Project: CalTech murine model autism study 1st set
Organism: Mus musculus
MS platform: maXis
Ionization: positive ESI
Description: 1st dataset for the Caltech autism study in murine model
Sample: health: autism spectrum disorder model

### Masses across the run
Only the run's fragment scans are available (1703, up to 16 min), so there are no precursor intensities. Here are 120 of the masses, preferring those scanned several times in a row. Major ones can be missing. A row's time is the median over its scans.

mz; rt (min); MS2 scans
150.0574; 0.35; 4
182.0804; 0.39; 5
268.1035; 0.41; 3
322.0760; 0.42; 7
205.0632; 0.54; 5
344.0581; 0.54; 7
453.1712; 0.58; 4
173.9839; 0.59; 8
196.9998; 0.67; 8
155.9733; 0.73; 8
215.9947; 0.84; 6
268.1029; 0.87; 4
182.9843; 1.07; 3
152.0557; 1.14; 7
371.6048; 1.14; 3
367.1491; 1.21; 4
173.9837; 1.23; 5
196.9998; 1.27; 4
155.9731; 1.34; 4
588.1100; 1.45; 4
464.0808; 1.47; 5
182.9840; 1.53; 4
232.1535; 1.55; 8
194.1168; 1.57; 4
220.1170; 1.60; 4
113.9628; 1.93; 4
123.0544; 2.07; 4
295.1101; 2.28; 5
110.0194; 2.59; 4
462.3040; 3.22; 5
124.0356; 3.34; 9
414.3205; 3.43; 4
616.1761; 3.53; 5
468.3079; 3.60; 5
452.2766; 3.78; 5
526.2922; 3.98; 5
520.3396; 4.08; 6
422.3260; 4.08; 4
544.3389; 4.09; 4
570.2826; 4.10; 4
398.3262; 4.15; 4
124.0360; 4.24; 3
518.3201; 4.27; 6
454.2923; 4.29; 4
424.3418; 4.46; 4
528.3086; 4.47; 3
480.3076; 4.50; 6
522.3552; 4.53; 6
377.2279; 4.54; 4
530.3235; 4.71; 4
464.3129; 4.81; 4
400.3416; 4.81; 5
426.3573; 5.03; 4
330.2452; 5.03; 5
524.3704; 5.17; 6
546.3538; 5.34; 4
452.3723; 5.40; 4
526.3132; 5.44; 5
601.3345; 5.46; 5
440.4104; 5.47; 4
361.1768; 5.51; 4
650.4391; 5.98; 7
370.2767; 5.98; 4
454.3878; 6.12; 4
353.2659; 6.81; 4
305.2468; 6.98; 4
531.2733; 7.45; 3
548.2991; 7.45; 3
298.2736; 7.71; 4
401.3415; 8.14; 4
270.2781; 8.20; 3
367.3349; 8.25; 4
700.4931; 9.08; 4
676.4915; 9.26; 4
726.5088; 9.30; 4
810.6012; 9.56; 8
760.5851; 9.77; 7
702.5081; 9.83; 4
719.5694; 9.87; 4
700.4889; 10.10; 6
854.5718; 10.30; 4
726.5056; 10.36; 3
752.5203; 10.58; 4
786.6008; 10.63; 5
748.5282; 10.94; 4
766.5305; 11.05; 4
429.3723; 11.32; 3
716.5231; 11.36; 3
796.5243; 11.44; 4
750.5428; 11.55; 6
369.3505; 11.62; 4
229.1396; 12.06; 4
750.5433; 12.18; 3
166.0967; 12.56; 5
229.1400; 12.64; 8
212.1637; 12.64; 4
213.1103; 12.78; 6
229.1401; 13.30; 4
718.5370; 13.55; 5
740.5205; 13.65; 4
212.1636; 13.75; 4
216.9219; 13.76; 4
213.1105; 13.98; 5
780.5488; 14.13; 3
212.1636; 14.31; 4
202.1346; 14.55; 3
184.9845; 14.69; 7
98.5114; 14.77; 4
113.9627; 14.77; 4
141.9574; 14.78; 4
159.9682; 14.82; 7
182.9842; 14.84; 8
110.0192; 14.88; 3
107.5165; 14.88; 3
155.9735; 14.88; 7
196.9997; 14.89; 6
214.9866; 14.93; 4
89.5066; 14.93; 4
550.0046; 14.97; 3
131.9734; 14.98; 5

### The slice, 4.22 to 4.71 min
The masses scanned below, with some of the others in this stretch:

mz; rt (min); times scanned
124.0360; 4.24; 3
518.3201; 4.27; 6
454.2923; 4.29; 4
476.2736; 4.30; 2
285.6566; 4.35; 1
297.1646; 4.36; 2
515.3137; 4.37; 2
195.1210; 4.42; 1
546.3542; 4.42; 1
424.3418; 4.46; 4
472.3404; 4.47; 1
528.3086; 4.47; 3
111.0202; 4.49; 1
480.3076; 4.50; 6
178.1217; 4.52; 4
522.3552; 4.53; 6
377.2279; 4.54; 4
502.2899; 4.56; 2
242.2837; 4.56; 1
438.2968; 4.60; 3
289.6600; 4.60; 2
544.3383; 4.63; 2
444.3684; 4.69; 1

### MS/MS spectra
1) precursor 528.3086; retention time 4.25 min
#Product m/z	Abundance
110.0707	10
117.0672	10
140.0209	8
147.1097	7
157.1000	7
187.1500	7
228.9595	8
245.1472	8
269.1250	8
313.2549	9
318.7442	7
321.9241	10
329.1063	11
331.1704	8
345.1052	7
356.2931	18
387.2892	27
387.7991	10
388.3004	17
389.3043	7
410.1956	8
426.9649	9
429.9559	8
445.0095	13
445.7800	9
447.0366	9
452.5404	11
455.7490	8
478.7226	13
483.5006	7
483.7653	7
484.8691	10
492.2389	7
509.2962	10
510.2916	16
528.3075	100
Peaks explained: 387.2892 C25H39O3+, 356.2931 C24H38NO+. Level 3: LPE 22:5 | C27H46NO7P | [M+H]+. The chain is known only by its carbons and double bonds.

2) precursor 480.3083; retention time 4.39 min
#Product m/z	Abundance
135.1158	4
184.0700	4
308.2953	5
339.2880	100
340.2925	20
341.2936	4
Assigned product ions: 339.2880 C21H39O3+, 135.1158 C10H15+. [M+H]+ of LPE 18:1, C23H46NO7P (rule-based lipid annotation).

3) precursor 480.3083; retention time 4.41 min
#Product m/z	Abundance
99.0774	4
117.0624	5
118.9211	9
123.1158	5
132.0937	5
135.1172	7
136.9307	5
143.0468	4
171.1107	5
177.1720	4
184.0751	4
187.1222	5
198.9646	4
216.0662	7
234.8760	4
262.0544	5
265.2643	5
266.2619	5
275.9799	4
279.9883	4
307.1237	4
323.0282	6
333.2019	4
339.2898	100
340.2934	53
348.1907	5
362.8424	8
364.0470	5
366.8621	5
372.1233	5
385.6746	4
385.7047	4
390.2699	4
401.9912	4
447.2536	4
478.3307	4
Assigned product ions: 348.1907 C16H31NO5P+, 339.2898 C21H39O3+, 135.1172 C10H15+. Lipid: LPE 18:1 (C23H46NO7P, [M+H]+). The chain is known only by its carbons and double bonds.

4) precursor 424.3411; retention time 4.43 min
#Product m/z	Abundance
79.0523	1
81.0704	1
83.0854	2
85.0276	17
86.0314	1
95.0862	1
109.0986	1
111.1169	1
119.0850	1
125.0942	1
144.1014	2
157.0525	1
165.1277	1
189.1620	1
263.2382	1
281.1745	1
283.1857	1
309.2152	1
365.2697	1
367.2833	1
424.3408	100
Fragments: 85.0276 C4H5O2+, 83.0854 C6H11+. Lipid: CAR 18:2 (C25H45NO4, [M+H]+).

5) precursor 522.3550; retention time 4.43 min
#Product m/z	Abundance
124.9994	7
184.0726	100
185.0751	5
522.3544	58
Fragment formulas: 184.0726 C5H15NO4P+, 124.9994 C2H6O4P+. Ion formula C26H53NO7P+; adduct and structure open.

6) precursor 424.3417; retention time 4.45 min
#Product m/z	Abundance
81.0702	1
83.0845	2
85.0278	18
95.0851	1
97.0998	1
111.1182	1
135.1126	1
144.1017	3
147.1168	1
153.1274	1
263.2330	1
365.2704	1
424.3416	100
Peaks explained: 144.1017 C7H14NO2+, 85.0278 C4H5O2+. Ion formula C25H46NO4+; adduct and structure open.

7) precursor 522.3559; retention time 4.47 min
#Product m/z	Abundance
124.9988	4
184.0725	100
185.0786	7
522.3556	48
Ion formula C26H53NO7P+; adduct and structure open.

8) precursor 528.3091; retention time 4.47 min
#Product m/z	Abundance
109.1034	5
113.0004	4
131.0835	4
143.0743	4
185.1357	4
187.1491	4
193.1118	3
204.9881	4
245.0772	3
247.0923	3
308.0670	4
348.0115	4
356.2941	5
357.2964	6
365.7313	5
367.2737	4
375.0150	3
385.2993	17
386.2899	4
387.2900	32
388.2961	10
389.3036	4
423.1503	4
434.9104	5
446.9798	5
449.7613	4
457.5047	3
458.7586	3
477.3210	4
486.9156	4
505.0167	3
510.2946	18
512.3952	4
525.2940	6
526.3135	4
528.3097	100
Peaks explained: 510.2946 C27H45NO6P+, 387.2900 C25H39O3+. Level 3: LPE 22:5 | C27H46NO7P | [M+H]+. Double-bond position and branching are not determined.

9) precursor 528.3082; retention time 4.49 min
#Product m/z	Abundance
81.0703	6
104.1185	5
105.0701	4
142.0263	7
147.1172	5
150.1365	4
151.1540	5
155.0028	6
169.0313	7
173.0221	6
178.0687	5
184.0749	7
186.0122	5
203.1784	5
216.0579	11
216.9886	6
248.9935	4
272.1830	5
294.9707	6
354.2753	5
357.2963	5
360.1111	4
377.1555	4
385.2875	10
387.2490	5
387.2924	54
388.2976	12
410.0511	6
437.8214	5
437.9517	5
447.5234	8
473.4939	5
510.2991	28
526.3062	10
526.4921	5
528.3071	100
Tentative composition C27H47NO7P+. This scan alone may not settle the call.

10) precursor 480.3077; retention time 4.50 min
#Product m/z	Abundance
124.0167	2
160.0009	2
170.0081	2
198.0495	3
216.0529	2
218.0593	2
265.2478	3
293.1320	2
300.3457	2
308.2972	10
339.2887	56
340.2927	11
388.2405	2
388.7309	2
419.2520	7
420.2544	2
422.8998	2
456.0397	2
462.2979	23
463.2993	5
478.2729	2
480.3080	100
Fragment formulas: 462.2979 C23H45NO6P+, 419.2520 C21H40O6P+, 339.2887 C21H39O3+. Lipid: LPE 18:1 (C23H46NO7P, [M+H]+). Double-bond position and branching are not determined.

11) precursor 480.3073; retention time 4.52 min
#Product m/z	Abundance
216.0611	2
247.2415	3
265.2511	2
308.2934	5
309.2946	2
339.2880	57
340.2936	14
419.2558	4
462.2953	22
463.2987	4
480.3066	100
Fragment formulas: 462.2953 C23H45NO6P+, 339.2880 C21H39O3+. Level 3: LPE 18:1 | C23H46NO7P | [M+H]+.

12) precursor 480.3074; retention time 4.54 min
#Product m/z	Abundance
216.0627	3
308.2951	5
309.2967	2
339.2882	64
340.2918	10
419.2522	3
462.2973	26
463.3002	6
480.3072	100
Fragments: 462.2973 C23H45NO6P+, 419.2522 C21H40O6P+, 339.2882 C21H39O3+, 308.2951 C20H38NO+, 216.0627 C5H15NO6P+. LPE 18:1, C23H46NO7P, [M+H]+; lysophosphatidylethanolamine by its class-specific fragments.

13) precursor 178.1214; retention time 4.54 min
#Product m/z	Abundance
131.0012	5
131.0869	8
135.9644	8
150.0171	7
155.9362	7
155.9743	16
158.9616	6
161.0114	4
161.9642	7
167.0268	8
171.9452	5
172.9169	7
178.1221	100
Tentative composition C11H16NO+. This scan alone may not settle the call.

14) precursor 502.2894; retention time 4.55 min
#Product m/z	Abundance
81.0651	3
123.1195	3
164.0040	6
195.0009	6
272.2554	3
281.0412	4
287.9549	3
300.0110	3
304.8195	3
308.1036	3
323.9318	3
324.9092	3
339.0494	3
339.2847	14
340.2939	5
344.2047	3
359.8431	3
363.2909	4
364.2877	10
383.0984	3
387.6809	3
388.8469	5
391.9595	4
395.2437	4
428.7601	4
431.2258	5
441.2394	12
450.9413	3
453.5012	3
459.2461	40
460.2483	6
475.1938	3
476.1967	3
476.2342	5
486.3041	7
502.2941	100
Elutes with scan 2, and the two masses fit one molecule, C23H46NO7P, as [M+H]+ there and [M+Na]+ here. Without that clue: Formula: undetermined. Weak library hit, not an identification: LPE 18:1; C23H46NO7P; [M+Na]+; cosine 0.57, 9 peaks.

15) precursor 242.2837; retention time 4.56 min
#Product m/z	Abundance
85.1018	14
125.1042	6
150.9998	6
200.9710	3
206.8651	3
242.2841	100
Ion formula C16H36N+; adduct and structure open.

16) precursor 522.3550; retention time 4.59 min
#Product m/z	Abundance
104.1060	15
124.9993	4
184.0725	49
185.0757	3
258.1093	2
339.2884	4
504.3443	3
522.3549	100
Peaks explained: 184.0725 C5H15NO4P+, 104.1060 C5H14NO+. [M+H]+ of LPC 18:1, C26H52NO7P (rule-based lipid annotation). Double-bond position and branching are not determined.

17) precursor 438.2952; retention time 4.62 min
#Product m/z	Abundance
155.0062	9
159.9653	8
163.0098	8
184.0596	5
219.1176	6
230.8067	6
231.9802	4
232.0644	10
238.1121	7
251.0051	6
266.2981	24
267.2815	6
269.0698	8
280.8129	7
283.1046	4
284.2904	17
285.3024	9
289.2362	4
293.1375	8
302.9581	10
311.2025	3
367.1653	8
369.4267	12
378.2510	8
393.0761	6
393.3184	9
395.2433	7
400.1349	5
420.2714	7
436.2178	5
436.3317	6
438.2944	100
Ion formula C21H45NO6P+; adduct and structure open. This scan alone may not settle the call.

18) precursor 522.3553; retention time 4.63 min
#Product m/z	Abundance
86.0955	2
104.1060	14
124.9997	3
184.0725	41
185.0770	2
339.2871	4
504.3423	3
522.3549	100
Assigned ions: 339.2871 C21H39O3+, 184.0725 C5H15NO4P+, 124.9997 C2H6O4P+, 104.1060 C5H14NO+. [M+H]+ of LPC 18:1, C26H52NO7P (rule-based lipid annotation). Double-bond position and branching are not determined.

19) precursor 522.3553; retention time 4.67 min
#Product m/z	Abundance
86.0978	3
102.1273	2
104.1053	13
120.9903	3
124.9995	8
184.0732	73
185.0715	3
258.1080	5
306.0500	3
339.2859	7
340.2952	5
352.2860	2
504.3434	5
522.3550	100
Fragments: 504.3434 C26H51NO6P+, 339.2859 C21H39O3+, 258.1080 C8H21NO6P+, 184.0732 C5H15NO4P+, 124.9995 C2H6O4P+. [M+H]+ of LPC 18:1, C26H52NO7P (rule-based lipid annotation). Double-bond position and branching are not determined.

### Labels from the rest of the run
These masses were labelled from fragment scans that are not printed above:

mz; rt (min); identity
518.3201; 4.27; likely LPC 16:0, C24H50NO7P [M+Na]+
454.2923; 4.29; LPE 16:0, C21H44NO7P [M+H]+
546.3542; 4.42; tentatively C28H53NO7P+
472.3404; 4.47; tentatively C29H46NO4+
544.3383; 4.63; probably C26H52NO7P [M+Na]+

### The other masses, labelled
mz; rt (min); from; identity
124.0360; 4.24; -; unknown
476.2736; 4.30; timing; probably [M+Na]+ of the molecule that gives 454.2923 (LPE 16:0)
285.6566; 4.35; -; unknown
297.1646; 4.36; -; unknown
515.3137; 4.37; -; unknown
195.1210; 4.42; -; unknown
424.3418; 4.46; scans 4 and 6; CAR 18:2, C25H45NO4 [M+H]+
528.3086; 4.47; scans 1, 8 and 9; LPE 22:5, C27H46NO7P [M+H]+
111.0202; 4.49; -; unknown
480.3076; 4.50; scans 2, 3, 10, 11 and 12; LPE 18:1, C23H46NO7P [M+H]+
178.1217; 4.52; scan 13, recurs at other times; tentatively C11H16NO+ (perhaps background, or a peak's tail)
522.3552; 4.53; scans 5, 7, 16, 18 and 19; LPC 18:1, C26H52NO7P [M+H]+
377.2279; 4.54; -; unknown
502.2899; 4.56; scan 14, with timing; probably [M+Na]+ of the molecule that gives 480.3076 (LPE 18:1)
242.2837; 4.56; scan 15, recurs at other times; probably C16H36N+ (perhaps background, or a peak's tail)
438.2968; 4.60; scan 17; probably C21H45NO6P+
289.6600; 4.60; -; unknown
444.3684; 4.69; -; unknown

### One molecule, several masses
- At 4.29 min, 2 masses probably come from one molecule, LPE 16:0 (C21H44NO7P): 454.2923 [M+H]+ and 476.2736 [M+Na]+.
- At 4.50 min, 2 masses probably come from one molecule, LPE 18:1 (C23H46NO7P): 480.3076 [M+H]+ and 502.2899 [M+Na]+.